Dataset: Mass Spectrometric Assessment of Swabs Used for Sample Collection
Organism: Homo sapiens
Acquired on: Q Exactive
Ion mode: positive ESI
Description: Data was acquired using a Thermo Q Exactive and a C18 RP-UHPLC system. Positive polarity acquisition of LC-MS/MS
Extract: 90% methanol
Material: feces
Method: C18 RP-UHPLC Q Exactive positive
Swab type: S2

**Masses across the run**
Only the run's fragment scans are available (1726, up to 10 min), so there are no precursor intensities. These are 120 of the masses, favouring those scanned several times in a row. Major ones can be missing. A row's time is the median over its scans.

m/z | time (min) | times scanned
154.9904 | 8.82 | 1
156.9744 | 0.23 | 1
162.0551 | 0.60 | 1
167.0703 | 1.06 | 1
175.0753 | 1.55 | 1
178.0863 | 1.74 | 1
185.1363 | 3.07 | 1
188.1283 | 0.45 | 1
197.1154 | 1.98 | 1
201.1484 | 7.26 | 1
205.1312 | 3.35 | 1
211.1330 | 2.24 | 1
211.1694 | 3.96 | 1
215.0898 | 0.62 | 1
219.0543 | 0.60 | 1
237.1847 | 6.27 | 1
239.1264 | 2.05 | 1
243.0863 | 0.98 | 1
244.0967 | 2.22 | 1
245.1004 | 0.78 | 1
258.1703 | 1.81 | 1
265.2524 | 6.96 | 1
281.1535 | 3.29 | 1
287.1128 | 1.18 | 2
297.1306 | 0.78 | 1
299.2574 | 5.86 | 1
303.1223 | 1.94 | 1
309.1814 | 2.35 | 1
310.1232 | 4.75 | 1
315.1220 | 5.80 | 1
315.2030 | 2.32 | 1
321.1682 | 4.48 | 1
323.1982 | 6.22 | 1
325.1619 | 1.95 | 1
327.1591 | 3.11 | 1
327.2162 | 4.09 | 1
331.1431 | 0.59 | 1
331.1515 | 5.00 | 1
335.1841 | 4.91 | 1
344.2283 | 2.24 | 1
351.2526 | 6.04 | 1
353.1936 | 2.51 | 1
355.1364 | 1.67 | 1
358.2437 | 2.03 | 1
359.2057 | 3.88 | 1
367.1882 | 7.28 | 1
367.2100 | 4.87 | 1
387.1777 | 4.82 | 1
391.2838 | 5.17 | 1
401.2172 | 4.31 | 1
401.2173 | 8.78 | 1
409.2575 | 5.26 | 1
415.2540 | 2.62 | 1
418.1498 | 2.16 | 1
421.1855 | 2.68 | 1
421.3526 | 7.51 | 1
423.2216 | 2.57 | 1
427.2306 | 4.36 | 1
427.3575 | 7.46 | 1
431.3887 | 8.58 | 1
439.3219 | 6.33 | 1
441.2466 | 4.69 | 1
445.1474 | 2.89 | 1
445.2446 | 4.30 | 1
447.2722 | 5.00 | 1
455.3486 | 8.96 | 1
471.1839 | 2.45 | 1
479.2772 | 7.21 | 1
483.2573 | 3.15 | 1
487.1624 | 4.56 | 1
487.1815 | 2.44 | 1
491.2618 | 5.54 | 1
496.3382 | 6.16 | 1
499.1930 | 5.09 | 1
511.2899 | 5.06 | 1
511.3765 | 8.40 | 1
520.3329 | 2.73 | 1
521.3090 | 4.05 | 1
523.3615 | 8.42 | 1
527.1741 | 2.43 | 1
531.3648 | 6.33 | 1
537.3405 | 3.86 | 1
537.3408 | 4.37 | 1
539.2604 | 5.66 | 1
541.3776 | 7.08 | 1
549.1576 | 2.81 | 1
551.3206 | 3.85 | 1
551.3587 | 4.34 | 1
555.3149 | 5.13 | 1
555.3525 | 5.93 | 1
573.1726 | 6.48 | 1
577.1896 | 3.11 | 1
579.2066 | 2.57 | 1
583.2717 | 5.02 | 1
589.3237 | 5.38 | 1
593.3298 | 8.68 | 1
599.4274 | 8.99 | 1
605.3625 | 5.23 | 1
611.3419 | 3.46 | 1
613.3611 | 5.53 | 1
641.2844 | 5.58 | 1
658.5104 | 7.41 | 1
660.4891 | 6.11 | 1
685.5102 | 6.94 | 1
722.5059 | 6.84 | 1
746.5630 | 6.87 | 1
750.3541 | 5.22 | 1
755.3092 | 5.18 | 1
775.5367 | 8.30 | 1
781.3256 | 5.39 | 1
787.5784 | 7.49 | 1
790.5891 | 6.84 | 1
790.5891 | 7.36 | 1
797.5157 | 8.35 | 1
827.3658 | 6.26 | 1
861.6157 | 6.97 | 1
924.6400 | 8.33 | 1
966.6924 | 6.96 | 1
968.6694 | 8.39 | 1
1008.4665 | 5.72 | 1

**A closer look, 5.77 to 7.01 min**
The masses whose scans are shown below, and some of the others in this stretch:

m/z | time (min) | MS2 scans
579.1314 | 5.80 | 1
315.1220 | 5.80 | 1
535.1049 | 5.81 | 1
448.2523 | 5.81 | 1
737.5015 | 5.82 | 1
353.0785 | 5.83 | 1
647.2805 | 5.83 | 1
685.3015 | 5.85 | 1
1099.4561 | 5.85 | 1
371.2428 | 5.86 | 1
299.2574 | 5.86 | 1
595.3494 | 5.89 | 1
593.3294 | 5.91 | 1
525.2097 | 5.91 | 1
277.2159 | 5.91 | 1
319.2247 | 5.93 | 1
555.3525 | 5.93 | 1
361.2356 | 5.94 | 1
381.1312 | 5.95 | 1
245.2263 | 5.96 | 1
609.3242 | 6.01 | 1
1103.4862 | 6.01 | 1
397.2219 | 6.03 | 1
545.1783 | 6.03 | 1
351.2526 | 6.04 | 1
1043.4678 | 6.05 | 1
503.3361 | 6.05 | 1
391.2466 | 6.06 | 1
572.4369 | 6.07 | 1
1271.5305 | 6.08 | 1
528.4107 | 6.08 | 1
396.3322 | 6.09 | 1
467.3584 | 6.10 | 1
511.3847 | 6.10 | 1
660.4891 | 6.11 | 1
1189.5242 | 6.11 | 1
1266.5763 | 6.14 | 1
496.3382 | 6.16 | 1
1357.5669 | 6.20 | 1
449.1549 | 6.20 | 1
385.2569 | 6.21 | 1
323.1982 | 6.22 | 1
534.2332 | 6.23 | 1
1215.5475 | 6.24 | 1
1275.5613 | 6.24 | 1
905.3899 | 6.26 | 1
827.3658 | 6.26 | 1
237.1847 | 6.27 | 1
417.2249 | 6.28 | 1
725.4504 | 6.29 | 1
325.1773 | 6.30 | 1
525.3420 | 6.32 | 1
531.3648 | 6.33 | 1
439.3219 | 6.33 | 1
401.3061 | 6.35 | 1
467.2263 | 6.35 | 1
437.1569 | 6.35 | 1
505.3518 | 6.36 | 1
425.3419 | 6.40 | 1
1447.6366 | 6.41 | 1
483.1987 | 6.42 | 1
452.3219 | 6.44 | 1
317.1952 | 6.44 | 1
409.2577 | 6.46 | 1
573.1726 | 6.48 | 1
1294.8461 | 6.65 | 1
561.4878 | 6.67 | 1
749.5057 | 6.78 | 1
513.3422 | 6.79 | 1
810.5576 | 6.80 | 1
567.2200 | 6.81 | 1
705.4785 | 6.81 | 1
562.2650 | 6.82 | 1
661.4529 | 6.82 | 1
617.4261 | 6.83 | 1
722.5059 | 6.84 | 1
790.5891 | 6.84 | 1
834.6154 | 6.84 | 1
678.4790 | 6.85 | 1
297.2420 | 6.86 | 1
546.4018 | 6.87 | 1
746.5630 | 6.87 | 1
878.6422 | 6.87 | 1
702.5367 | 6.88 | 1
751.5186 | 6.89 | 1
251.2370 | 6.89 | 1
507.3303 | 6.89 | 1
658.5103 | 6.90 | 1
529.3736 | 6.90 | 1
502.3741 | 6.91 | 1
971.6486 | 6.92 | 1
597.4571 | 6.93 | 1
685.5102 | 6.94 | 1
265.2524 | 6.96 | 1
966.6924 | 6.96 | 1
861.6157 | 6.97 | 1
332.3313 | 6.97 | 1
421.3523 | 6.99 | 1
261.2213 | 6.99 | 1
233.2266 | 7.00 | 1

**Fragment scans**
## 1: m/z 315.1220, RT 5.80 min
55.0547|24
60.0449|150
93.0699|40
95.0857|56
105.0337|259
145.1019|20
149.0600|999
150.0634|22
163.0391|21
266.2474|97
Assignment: [M+H]+ of C18H18O5; best candidate, uncertain: Diethylene glycol dibenzoate, O=C(OCCOCCOC(=O)c1ccccc1)c1ccccc1.
Annotated peaks: 93.0699 C7H9+; 95.0857 C7H11+; 105.0337 C7H5O+; 149.0600 C9H9O2+
Structure candidates for C18H18O5 [M+H]+, most likely first: Diethylene glycol dibenzoate, O=C(OCCOCCOC(=O)c1ccccc1)c1ccccc1 57%; other 43%

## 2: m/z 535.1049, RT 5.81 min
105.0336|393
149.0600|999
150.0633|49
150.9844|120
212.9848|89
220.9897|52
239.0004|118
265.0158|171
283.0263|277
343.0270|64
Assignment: Tentative formulas, best first: C28H23O9S+, score 0.44.

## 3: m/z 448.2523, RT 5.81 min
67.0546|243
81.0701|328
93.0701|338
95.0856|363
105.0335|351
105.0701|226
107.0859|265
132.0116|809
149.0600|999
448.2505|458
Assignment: Tentative formulas, best first: C25H38NO4S+, score 0.70. If right, neutral C25H37NO4S, [M+H]+. Assuming C25H38NO4S+: peaks explained: 149.0600 C9H9O2+, 132.0116 C4H6NO2S+, 107.0859 C8H11+, 105.0701 C8H9+, 105.0335 C7H5O+, 95.0856 C7H11+, 93.0701 C7H9+, 81.0701 C6H9+, 67.0546 C5H7+.

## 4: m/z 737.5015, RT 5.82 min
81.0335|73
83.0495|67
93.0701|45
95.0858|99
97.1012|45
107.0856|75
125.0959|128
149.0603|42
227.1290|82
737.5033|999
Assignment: Likely PPG (12), CC(O)COC(C)COC(C)COC(C)COC(C)COC(C)COC(C)COC(C)COC(C)COC(C)COC(C)COC(C)CO (C36H74O13, [M+Na]+). Likely class: Organooxygen compounds. Another ion of the same compound would help confirm this.
Annotated peaks: 81.0335 C5H5O+; 83.0495 C5H7O+; 93.0701 C7H9+; 95.0858 C7H11+; 97.1012 C7H13+; 107.0856 C8H11+; 125.0959 C8H13O+; 149.0603 C9H9O2+; 227.1290 C12H19O4+; 737.5033 precursor

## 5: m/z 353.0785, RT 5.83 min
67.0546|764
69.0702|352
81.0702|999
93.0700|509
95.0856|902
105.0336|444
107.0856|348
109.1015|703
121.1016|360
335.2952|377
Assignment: Appears at about the same time as scan 1, and together they fit one molecule, C18H18O5, as [M+H]+ there and [M+K]+ here. The ion is then C18H18KO5+.
Annotated peaks: 67.0546 C5H7+; 69.0702 C5H9+; 81.0702 C6H9+; 93.0700 C7H9+; 95.0856 C7H11+; 105.0336 C7H5O+; 107.0856 C8H11+; 109.1015 C8H13+; 121.1016 C9H13+

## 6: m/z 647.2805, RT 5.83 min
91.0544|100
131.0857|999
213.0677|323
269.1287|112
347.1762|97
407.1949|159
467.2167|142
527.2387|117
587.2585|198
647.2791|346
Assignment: Neutral losses: C2H4O2 to 587.2585, C6H12O6 to 467.2167. Low-mass fragments fit 131.0857 C10H11+, 91.0544 C7H7+.

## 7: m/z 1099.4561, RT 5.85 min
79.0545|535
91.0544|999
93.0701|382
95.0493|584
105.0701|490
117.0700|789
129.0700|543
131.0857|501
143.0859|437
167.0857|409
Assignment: Low-mass fragments fit 143.0859 C11H11+, 131.0857 C10H11+, 129.0700 C10H9+, 117.0700 C9H9+, 105.0701 C8H9+, 95.0493 C6H7O+, 93.0701 C7H9+, 91.0544 C7H7+, 79.0545 C6H7+. Commonly read as 91.0544 (benzyl or tropylium), though other structures fit.

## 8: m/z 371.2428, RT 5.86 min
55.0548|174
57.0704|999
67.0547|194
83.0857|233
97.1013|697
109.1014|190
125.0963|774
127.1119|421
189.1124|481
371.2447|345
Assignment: Tentative composition C20H35O6+.
Annotated peaks: 55.0548 C4H7+; 57.0704 C4H9+; 67.0547 C5H7+; 83.0857 C6H11+; 97.1013 C7H13+; 109.1014 C8H13+; 125.0963 C8H13O+; 127.1119 C8H15O+; 189.1124 C9H17O4+; 371.2447 precursor

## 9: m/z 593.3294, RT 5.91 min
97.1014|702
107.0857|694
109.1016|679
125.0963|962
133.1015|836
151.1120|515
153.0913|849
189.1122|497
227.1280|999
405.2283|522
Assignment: Low-mass fragments fit 151.1120 C10H15O+, 133.1015 C10H13+, 125.0963 C8H13O+, 109.1016 C8H13+, 107.0857 C8H11+, 97.1014 C7H13+. Tentative formulas, best first: C30H50NaO10+, score 0.26; C32H49O10+, score 0.09.

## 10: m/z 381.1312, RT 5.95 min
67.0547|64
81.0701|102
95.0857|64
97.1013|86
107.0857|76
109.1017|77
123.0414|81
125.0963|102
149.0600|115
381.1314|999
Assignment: Tentative composition C20H22NaO6+.
Annotated peaks: 67.0547 C5H7+; 81.0701 C6H9+; 95.0857 C7H11+; 97.1013 C7H13+; 107.0857 C8H11+; 109.1017 C8H13+; 123.0414 C5H8NaO2+; 125.0963 C8H13O+; 149.0600 C9H9O2+; 381.1314 precursor

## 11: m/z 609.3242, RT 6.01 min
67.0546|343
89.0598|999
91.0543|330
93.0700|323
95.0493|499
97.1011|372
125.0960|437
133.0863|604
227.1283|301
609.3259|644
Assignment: Tentative composition C30H50NaO11+.
Annotated peaks: 67.0546 C5H7+; 89.0598 C4H9O2+; 91.0543 C7H7+; 93.0700 C7H9+; 95.0493 C6H7O+; 97.1011 C7H13+; 125.0960 C8H13O+; 133.0863 C6H13O3+; 227.1283 C12H19O4+; 609.3259 precursor

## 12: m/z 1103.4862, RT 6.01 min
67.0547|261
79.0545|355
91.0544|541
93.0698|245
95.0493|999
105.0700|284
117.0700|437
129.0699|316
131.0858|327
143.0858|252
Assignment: Low-mass fragments fit 143.0858 C11H11+, 131.0858 C10H11+, 129.0699 C10H9+, 117.0700 C9H9+, 105.0700 C8H9+, 95.0493 C6H7O+, 93.0698 C7H9+, 91.0544 C7H7+, 79.0545 C6H7+, 67.0547 C5H7+. Commonly read as 91.0544 (benzyl or tropylium), though other structures fit.

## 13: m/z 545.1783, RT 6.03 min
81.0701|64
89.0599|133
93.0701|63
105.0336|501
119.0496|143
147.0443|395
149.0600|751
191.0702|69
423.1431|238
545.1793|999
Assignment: Low-mass fragments fit 93.0701 C7H9+, 89.0599 C4H9O2+, 81.0701 C6H9+. Commonly read as 89.0599 (polyethylene glycol unit), though other structures fit. Tentative formulas, best first: C29H30NaO9+, score 0.15; C31H29O9+, score 0.09.

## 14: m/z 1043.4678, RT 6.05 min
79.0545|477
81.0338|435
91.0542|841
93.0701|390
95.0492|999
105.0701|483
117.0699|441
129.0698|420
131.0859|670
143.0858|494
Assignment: Low-mass fragments fit 143.0858 C11H11+, 131.0859 C10H11+, 129.0698 C10H9+, 117.0699 C9H9+, 105.0701 C8H9+, 95.0492 C6H7O+, 93.0701 C7H9+, 91.0542 C7H7+, 81.0338 C5H5O+, 79.0545 C6H7+. Commonly read as 91.0542 (benzyl or tropylium), though other structures fit.

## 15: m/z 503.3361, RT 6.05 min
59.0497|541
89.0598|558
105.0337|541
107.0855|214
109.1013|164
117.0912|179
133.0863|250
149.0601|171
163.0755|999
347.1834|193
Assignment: Tentative composition C30H47O6+.
Annotated peaks: 59.0497 C3H7O+; 105.0337 C7H5O+; 107.0855 C8H11+; 109.1013 C8H13+; 117.0912 C6H13O2+; 149.0601 C9H9O2+; 163.0755 C10H11O2+

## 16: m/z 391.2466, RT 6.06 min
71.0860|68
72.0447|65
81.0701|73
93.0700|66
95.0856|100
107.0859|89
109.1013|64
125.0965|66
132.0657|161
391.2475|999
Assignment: Low-mass fragments fit 132.0657 C5H10NO3+, 125.0965 C8H13O+, 109.1013 C8H13+, 107.0859 C8H11+, 95.0856 C7H11+, 93.0700 C7H9+, 81.0701 C6H9+, 72.0447 C3H6NO+, 71.0860 C5H11+.

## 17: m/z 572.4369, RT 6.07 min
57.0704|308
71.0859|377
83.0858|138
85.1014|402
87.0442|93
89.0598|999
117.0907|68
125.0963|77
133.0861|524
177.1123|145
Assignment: Tentatively CCCCCCCCCCOCCOCCOCCOCCOCCOCCOCCOCCOCCO or a related isomer (C28H58O10, [M+NH4]+). Likely class: Organooxygen compounds.
Annotated peaks: 57.0704 C4H9+; 71.0859 C5H11+; 83.0858 C6H11+; 85.1014 C6H13+; 87.0442 C4H7O2+; 89.0598 C4H9O2+; 117.0907 C6H13O2+; 125.0963 C8H13O+; 133.0861 C6H13O3+; 177.1123 C8H17O4+

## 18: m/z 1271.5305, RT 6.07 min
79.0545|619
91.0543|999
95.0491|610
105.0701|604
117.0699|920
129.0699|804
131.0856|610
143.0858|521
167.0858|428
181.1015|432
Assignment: Low-mass fragments fit 143.0858 C11H11+, 131.0856 C10H11+, 129.0699 C10H9+, 117.0699 C9H9+, 105.0701 C8H9+, 95.0491 C6H7O+, 91.0543 C7H7+, 79.0545 C6H7+. Commonly read as 91.0543 (benzyl or tropylium), though other structures fit.

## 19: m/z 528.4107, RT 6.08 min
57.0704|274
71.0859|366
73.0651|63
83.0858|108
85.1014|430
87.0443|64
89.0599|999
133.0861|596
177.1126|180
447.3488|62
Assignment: Likely CCCCCCCCCCOCCOCCOCCOCCOCCOCCOCCOCCO or a close isomer (C26H54O9, [M+NH4]+). Likely class: Organooxygen compounds.
Annotated peaks: 57.0704 C4H9+; 71.0859 C5H11+; 73.0651 C4H9O+; 83.0858 C6H11+; 85.1014 C6H13+; 87.0443 C4H7O2+; 89.0599 C4H9O2+; 133.0861 C6H13O3+; 177.1126 C8H17O4+

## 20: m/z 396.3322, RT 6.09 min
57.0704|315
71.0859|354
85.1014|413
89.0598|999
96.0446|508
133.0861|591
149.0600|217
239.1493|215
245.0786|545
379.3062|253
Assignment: The ion is C20H46NO6+. Likely class: Organooxygen compounds.
Annotated peaks: 57.0704 C4H9+; 71.0859 C5H11+; 85.1014 C6H13+; 89.0598 C4H9O2+; 133.0861 C6H13O3+; 239.1493 C10H23O6+; 379.3062 C20H43O6+ (loss of NH3)

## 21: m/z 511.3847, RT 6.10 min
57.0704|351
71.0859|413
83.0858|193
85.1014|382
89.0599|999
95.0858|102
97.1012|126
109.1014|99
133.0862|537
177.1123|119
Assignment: Appears at about the same time as scan 19, and the two masses fit one molecule, C26H54O9, as [M+NH4]+ there and [M+H]+ here. That would make the ion C26H55O9+.
Annotated peaks: 57.0704 C4H9+; 71.0859 C5H11+; 83.0858 C6H11+; 85.1014 C6H13+; 89.0599 C4H9O2+; 95.0858 C7H11+; 97.1012 C7H13+; 109.1014 C8H13+; 133.0862 C6H13O3+; 177.1123 C8H17O4+
Structure candidates for C26H54O9 [M+H]+, most likely first: CCCCCCCCCCOCCOCCOCCOCCOCCOCCOCCOCCO 43%; other 57%

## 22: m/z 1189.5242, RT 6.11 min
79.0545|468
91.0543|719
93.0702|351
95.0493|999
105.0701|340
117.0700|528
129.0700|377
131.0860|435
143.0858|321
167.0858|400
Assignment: Low-mass fragments fit 143.0858 C11H11+, 131.0860 C10H11+, 129.0700 C10H9+, 117.0700 C9H9+, 105.0701 C8H9+, 95.0493 C6H7O+, 93.0702 C7H9+, 91.0543 C7H7+, 79.0545 C6H7+. Commonly read as 91.0543 (benzyl or tropylium), though other structures fit.

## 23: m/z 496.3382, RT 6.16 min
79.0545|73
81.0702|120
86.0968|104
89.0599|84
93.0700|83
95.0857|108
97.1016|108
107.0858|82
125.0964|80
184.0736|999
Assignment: The ion is C24H51NO7P+. Likely class: Glycerophospholipids.
Annotated peaks: 79.0545 C6H7+; 81.0702 C6H9+; 86.0968 C5H12N+; 93.0700 C7H9+; 95.0857 C7H11+; 97.1016 C7H13+; 107.0858 C8H11+; 125.0964 C8H13O+; 184.0736 C5H15NO4P+

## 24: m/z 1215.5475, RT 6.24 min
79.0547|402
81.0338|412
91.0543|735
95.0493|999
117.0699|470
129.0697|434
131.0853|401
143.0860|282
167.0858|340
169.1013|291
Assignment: Low-mass fragments fit 169.1013 C13H13+, 143.0860 C11H11+, 131.0853 C10H11+, 129.0697 C10H9+, 117.0699 C9H9+, 95.0493 C6H7O+, 91.0543 C7H7+, 81.0338 C5H5O+, 79.0547 C6H7+. Commonly read as 91.0543 (benzyl or tropylium), though other structures fit.

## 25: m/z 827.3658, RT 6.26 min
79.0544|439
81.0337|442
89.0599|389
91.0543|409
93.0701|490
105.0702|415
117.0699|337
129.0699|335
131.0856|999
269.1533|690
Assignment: Low-mass fragments fit 131.0856 C10H11+, 129.0699 C10H9+, 117.0699 C9H9+, 105.0702 C8H9+, 93.0701 C7H9+, 91.0543 C7H7+, 89.0599 C4H9O2+, 81.0337 C5H5O+, 79.0544 C6H7+. Commonly read as 91.0543 (benzyl or tropylium), 89.0599 (polyethylene glycol unit), though other structures fit.

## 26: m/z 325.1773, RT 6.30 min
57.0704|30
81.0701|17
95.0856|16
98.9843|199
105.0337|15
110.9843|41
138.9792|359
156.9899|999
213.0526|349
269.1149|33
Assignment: Likely formula C14H29O6P ([M+H]+, ion C14H30O6P+). Likely class: Organic phosphonic acids and derivatives.
Annotated peaks: 98.9843 H4O4P+; 110.9843 CH4O4P+; 138.9792 C2H4O5P+; 156.9899 C2H6O6P+; 213.0526 C6H14O6P+

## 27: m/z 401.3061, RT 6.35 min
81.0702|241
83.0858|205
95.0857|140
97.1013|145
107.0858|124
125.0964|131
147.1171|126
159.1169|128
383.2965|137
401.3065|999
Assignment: Tentative composition C26H41O3+.
Annotated peaks: 81.0702 C6H9+; 83.0858 C6H11+; 95.0857 C7H11+; 97.1013 C7H13+; 107.0858 C8H11+; 125.0964 C8H13O+; 147.1171 C11H15+; 159.1169 C12H15+; 383.2965 C26H39O2+ (loss of H2O); 401.3065 precursor
Structure candidates for C26H40O3 [M+H]+, most likely first: Inecalcitol, CC(CC#CC(C)(C)O)C1CCC2C(=CC=C3CC(O)CC(O)C3)CCCC21C 21%; CCC(=O)CCC(C)C1CCC2C3C(=O)C=C4CC(O)CCC4(C)C3CCC12C (in silico) 5%; CC(=O)C(C)CC(C)C1CCC2C3C(=O)CC4CC(=O)CCC4(C)C3CCC12C 5%; CC=C1C(=O)C2C(CCC3(C)C(C(C)CCC=O)CCC23)C2(C)CCC(O)CC12 4%; other 65%

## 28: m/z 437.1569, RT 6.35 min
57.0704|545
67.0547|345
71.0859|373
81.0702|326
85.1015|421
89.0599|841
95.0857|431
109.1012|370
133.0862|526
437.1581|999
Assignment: Likely formula C23H26O7 ([M+Na]+, ion C23H26NaO7+).
Annotated peaks: 57.0704 C4H9+; 67.0547 C5H7+; 71.0859 C5H11+; 81.0702 C6H9+; 85.1015 C6H13+; 89.0599 C4H9O2+; 95.0857 C7H11+; 109.1012 C8H13+; 133.0862 C6H13O3+; 437.1581 precursor

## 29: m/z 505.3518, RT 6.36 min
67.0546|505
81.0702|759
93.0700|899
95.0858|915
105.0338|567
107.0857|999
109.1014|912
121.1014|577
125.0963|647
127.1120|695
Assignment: Formula C30H48O6 ([M+H]+), rings plus double bonds: 7. No structure assigned.
Annotated peaks: 67.0546 C5H7+; 81.0702 C6H9+; 93.0700 C7H9+; 95.0858 C7H11+; 105.0338 C7H5O+; 107.0857 C8H11+; 109.1014 C8H13+; 121.1014 C9H13+; 125.0963 C8H13O+; 127.1120 C8H15O+

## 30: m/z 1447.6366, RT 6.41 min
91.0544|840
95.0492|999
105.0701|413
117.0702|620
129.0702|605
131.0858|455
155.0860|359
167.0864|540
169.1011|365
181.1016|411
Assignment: Low-mass fragments fit 169.1011 C13H13+, 167.0864 C13H11+, 155.0860 C12H11+, 131.0858 C10H11+, 129.0702 C10H9+, 117.0702 C9H9+, 105.0701 C8H9+, 95.0492 C6H7O+, 91.0544 C7H7+. Commonly read as 91.0544 (benzyl or tropylium), though other structures fit.

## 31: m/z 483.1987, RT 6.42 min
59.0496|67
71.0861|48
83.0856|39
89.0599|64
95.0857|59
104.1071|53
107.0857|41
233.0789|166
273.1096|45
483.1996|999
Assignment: Low-mass fragments fit 107.0857 C8H11+, 104.1071 C5H14NO+, 95.0857 C7H11+, 89.0599 C4H9O2+, 83.0856 C6H11+, 71.0861 C5H11+, 59.0496 C3H7O+. Commonly read as 104.1071 (choline), 89.0599 (polyethylene glycol unit), though other structures fit.

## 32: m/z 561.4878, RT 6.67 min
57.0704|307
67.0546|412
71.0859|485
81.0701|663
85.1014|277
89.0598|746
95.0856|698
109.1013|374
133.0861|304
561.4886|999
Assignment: Tentative composition C36H65O4+.
Annotated peaks: 57.0704 C4H9+; 67.0546 C5H7+; 71.0859 C5H11+; 81.0701 C6H9+; 85.1014 C6H13+; 95.0856 C7H11+; 109.1013 C8H13+; 561.4886 precursor

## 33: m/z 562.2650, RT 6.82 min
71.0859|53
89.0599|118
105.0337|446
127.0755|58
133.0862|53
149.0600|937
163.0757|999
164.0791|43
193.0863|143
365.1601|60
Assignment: Likely formula C29H36O10 ([M+NH4]+, ion C29H40NO10+). Likely class: Benzene and substituted derivatives.
Annotated peaks: 71.0859 C5H11+; 89.0599 C4H9O2+; 105.0337 C7H5O+; 127.0755 C7H11O2+; 133.0862 C6H13O3+; 149.0600 C9H9O2+; 163.0757 C10H11O2+; 193.0863 C11H13O3+; 365.1601 C19H25O7+

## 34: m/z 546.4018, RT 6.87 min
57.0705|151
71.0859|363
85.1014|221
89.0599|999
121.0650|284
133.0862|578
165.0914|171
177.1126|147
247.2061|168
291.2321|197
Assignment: Tentatively CCCCCCCCCc1ccc(OCCOCCOCCOCCOCCOCCOCCO)cc1 or a related isomer (C29H52O8, [M+NH4]+). Likely class: Benzene and substituted derivatives.
Annotated peaks: 57.0705 C4H9+; 71.0859 C5H11+; 85.1014 C6H13+; 121.0650 C8H9O+; 165.0914 C10H13O2+; 247.2061 C17H27O+; 291.2321 C19H31O2+
Structure candidates for C29H52O8 [M+NH4]+, most likely first: CCCCCCCCCc1ccc(OCCOCCOCCOCCOCCOCCOCCO)cc1 22%; CCCCCCC(C)(C)c1ccc(OCCOCCOCCOCCOCCOCCOCCO)cc1 18%; other 60%

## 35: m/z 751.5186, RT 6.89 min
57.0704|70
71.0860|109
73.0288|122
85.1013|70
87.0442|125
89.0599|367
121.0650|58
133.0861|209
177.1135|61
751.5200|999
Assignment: Likely formula C37H76O13 ([M+Na]+, ion C37H76NaO13+). Likely class: Organooxygen compounds. Another ion of the same compound would help confirm this.
Annotated peaks: 57.0704 C4H9+; 71.0860 C5H11+; 73.0288 C3H5O2+; 85.1013 C6H13+; 87.0442 C4H7O2+; 89.0599 C4H9O2+; 121.0650 C8H9O+; 133.0861 C6H13O3+; 751.5200 precursor

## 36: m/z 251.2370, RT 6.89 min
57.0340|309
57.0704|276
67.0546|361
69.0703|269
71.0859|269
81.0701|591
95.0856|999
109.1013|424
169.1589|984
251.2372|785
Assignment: The ion is C17H31O+. Likely class: Organooxygen compounds.
Annotated peaks: 57.0340 C3H5O+; 57.0704 C4H9+; 67.0546 C5H7+; 69.0703 C5H9+; 71.0859 C5H11+; 81.0701 C6H9+; 95.0856 C7H11+; 109.1013 C8H13+; 169.1589 C11H21O+ (loss of C6H10); 251.2372 precursor

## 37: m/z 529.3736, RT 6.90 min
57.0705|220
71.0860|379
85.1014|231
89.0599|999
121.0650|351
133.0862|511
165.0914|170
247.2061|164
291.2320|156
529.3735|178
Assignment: Appears at about the same time as scan 34, and together they fit one molecule, C29H52O8, as [M+NH4]+ there and [M+H]+ here. That would make the ion C29H53O8+.
Annotated peaks: 57.0705 C4H9+; 71.0860 C5H11+; 85.1014 C6H13+; 121.0650 C8H9O+; 165.0914 C10H13O2+; 247.2061 C17H27O+; 291.2320 C19H31O2+; 529.3735 precursor
Structure candidates for C29H52O8 [M+H]+, most likely first: CCCCCCCCCc1ccc(OCCOCCOCCOCCOCCOCCOCCO)cc1 43%; CCCCCCC(C)(C)c1ccc(OCCOCCOCCOCCOCCOCCOCCO)cc1 5%; CCCCCCCCCc1ccccc1OCCOCCOCCOCCOCCOCCOCCO 3%; other 49%

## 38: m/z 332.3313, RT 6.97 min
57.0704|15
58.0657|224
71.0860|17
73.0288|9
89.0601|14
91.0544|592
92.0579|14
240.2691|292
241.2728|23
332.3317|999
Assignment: The ion is C23H42N+. Likely class: Benzene and substituted derivatives.
Annotated peaks: 58.0657 C3H8N+; 91.0544 C7H7+; 240.2691 C16H34N+ (loss of C7H8); 332.3317 precursor

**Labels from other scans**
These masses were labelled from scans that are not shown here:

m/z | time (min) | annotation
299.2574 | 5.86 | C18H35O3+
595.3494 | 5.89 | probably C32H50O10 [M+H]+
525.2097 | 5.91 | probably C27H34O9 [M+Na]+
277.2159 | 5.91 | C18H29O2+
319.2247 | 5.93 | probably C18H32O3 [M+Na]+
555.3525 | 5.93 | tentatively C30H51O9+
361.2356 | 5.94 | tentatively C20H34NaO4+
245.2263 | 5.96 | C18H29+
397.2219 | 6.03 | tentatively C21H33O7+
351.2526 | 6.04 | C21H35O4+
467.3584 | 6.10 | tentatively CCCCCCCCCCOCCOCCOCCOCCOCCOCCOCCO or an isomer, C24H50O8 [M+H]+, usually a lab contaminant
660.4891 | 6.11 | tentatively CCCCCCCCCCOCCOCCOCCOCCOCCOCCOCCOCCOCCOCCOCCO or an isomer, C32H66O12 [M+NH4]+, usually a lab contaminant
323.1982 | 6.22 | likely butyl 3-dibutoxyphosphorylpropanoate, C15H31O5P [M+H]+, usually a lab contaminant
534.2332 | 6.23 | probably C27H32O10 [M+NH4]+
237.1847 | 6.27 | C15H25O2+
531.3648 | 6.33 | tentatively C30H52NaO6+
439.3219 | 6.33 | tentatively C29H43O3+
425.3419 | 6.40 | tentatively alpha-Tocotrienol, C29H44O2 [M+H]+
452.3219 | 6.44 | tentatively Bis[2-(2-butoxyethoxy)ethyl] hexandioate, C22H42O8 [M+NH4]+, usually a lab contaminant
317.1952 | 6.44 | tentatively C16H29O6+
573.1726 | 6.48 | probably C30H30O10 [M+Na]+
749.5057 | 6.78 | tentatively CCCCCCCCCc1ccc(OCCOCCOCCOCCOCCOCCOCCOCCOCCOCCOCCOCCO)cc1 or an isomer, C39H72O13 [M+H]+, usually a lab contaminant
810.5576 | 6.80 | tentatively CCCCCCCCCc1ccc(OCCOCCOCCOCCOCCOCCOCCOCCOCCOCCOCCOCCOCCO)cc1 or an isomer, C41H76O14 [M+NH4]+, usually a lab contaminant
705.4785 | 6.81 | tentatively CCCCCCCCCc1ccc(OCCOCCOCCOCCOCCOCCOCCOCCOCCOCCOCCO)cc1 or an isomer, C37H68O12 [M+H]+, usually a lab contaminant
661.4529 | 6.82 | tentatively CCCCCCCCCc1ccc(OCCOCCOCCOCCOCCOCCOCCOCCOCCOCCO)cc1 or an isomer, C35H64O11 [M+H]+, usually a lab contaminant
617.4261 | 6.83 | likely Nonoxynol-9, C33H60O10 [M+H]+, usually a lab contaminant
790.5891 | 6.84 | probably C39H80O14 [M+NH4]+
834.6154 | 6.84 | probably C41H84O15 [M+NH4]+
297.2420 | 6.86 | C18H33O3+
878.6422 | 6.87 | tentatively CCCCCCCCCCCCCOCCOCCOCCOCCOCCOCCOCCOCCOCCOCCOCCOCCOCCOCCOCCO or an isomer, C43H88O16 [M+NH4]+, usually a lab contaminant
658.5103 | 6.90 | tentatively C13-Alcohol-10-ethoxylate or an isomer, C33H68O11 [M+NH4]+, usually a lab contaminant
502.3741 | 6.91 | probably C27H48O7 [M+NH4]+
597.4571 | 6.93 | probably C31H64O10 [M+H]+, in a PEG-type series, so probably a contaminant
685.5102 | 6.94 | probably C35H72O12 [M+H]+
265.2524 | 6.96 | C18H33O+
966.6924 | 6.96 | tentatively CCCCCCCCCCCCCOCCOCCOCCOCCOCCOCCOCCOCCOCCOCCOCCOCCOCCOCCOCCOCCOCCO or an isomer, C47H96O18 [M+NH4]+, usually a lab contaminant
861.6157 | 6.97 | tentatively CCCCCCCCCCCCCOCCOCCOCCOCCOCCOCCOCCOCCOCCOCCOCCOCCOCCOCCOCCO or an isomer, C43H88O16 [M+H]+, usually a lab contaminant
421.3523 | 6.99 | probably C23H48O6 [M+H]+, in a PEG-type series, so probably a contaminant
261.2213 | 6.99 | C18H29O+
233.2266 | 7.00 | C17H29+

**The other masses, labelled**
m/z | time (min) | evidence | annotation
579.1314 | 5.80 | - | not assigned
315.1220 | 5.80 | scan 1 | tentatively Diethylene glycol dibenzoate, C18H18O5 [M+H]+, usually a lab contaminant
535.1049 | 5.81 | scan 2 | not assigned
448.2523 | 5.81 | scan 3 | not assigned
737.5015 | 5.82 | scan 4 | likely PPG (12), C36H74O13 [M+Na]+, usually a lab contaminant
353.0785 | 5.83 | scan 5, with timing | probably [M+K]+ of the molecule that gives 315.1220 (tentatively Diethylene glycol dibenzoate), usually a lab contaminant
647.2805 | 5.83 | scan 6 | not assigned
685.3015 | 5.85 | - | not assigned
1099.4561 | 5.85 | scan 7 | not assigned
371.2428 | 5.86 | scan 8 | tentatively C20H35O6+
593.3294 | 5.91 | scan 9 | not assigned
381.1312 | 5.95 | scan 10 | tentatively C20H22NaO6+
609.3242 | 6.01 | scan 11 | tentatively C30H50NaO11+
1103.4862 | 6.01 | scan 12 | not assigned
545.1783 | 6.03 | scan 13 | not assigned
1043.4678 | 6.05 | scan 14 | not assigned
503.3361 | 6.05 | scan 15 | tentatively C30H47O6+
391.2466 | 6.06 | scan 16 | not assigned
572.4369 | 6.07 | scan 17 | tentatively CCCCCCCCCCOCCOCCOCCOCCOCCOCCOCCOCCOCCO or an isomer, C28H58O10 [M+NH4]+, usually a lab contaminant
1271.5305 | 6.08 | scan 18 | not assigned
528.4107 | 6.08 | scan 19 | likely CCCCCCCCCCOCCOCCOCCOCCOCCOCCOCCOCCO or an isomer, C26H54O9 [M+NH4]+, usually a lab contaminant
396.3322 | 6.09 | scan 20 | C20H46NO6+, in a PEG-type series, so probably a contaminant
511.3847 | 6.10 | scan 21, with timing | probably [M+H]+ of the molecule that gives 528.4107 (likely CCCCCCCCCCOCCOCCOCCOCCOCCOCCOCCOCCO or an isomer), usually a lab contaminant
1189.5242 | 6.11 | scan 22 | not assigned
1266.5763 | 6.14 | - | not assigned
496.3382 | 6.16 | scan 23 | C24H51NO7P+
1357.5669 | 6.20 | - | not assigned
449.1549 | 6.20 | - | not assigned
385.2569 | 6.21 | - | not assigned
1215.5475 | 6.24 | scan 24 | not assigned
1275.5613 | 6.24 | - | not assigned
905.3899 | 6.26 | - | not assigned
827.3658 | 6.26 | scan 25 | not assigned
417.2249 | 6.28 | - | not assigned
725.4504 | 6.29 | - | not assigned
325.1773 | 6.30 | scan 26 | probably C14H29O6P [M+H]+
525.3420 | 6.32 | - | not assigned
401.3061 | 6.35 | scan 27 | tentatively C26H41O3+
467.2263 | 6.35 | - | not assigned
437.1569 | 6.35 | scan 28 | probably C23H26O7 [M+Na]+
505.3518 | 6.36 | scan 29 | probably C30H48O6 [M+H]+
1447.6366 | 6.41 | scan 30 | not assigned
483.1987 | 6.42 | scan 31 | not assigned
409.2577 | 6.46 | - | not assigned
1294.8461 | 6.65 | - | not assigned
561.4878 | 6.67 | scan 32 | tentatively C36H65O4+
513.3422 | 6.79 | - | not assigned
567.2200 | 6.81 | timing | probably [M+Na]+ of the molecule that gives 562.2650 (C29H36O10)
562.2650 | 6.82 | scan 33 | probably C29H36O10 [M+NH4]+
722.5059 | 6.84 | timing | probably [M+NH4]+ of the molecule that gives 705.4785 (C37H68O12), usually a lab contaminant
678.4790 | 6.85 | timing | probably [M+NH4]+ of the molecule that gives 661.4529 (C35H64O11), usually a lab contaminant
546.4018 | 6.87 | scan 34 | tentatively CCCCCCCCCc1ccc(OCCOCCOCCOCCOCCOCCOCCO)cc1 or an isomer, C29H52O8 [M+NH4]+, usually a lab contaminant
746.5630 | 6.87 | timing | probably [M+NH4]+ of the molecule that gives 751.5186 (C37H76O13)
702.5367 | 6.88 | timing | probably [M+NH4]+ of the molecule that gives 685.5102 (C35H72O12)
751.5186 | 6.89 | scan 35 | probably C37H76O13 [M+Na]+
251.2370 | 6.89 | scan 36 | C17H31O+
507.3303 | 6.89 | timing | probably [M+Na]+ of the molecule that gives 502.3741 (C27H48O7)
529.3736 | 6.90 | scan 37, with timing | probably [M+H]+ of the molecule that gives 546.4018 (tentatively CCCCCCCCCc1ccc(OCCOCCOCCOCCOCCOCCOCCO)cc1 or an isomer), usually a lab contaminant
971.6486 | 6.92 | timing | probably [M+Na]+ of the molecule that gives 966.6924 (C47H96O18), usually a lab contaminant
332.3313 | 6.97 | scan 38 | C23H42N+

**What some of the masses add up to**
- At 5.80 min, 2 masses probably come from one molecule, tentatively Diethylene glycol dibenzoate (C18H18O5), usually a lab contaminant: 315.1220 [M+H]+ and 353.0785 [M+K]+.
- At 6.08 min, 2 masses probably come from one molecule, likely CCCCCCCCCCOCCOCCOCCOCCOCCOCCOCCOCCO or an isomer (C26H54O9), usually a lab contaminant: 528.4107 [M+NH4]+ and 511.3847 [M+H]+.
- At 6.81 min, 2 masses probably come from one molecule, tentatively CCCCCCCCCc1ccc(OCCOCCOCCOCCOCCOCCOCCOCCOCCOCCOCCO)cc1 or an isomer (C37H68O12), usually a lab contaminant: 705.4785 [M+H]+ and 722.5059 [M+NH4]+.
- At 6.82 min, 2 masses probably come from one molecule, C29H36O10: 562.2650 [M+NH4]+ and 567.2200 [M+Na]+.
- At 6.82 min, 2 masses probably come from one molecule, tentatively CCCCCCCCCc1ccc(OCCOCCOCCOCCOCCOCCOCCOCCOCCOCCO)cc1 or an isomer (C35H64O11), usually a lab contaminant: 661.4529 [M+H]+ and 678.4790 [M+NH4]+.
- At 6.87 min, 2 masses probably come from one molecule, tentatively CCCCCCCCCc1ccc(OCCOCCOCCOCCOCCOCCOCCO)cc1 or an isomer (C29H52O8), usually a lab contaminant: 546.4018 [M+NH4]+ and 529.3736 [M+H]+.
- At 6.89 min, 2 masses probably come from one molecule, C37H76O13: 751.5186 [M+Na]+ and 746.5630 [M+NH4]+.
- At 6.91 min, 2 masses probably come from one molecule, C27H48O7: 502.3741 [M+NH4]+ and 507.3303 [M+Na]+.
- At 6.94 min, 2 masses probably come from one molecule, C35H72O12: 685.5102 [M+H]+ and 702.5367 [M+NH4]+.
- At 6.96 min, 2 masses probably come from one molecule, tentatively CCCCCCCCCCCCCOCCOCCOCCOCCOCCOCCOCCOCCOCCOCCOCCOCCOCCOCCOCCOCCOCCO or an isomer (C47H96O18), usually a lab contaminant: 966.6924 [M+NH4]+ and 971.6486 [M+Na]+.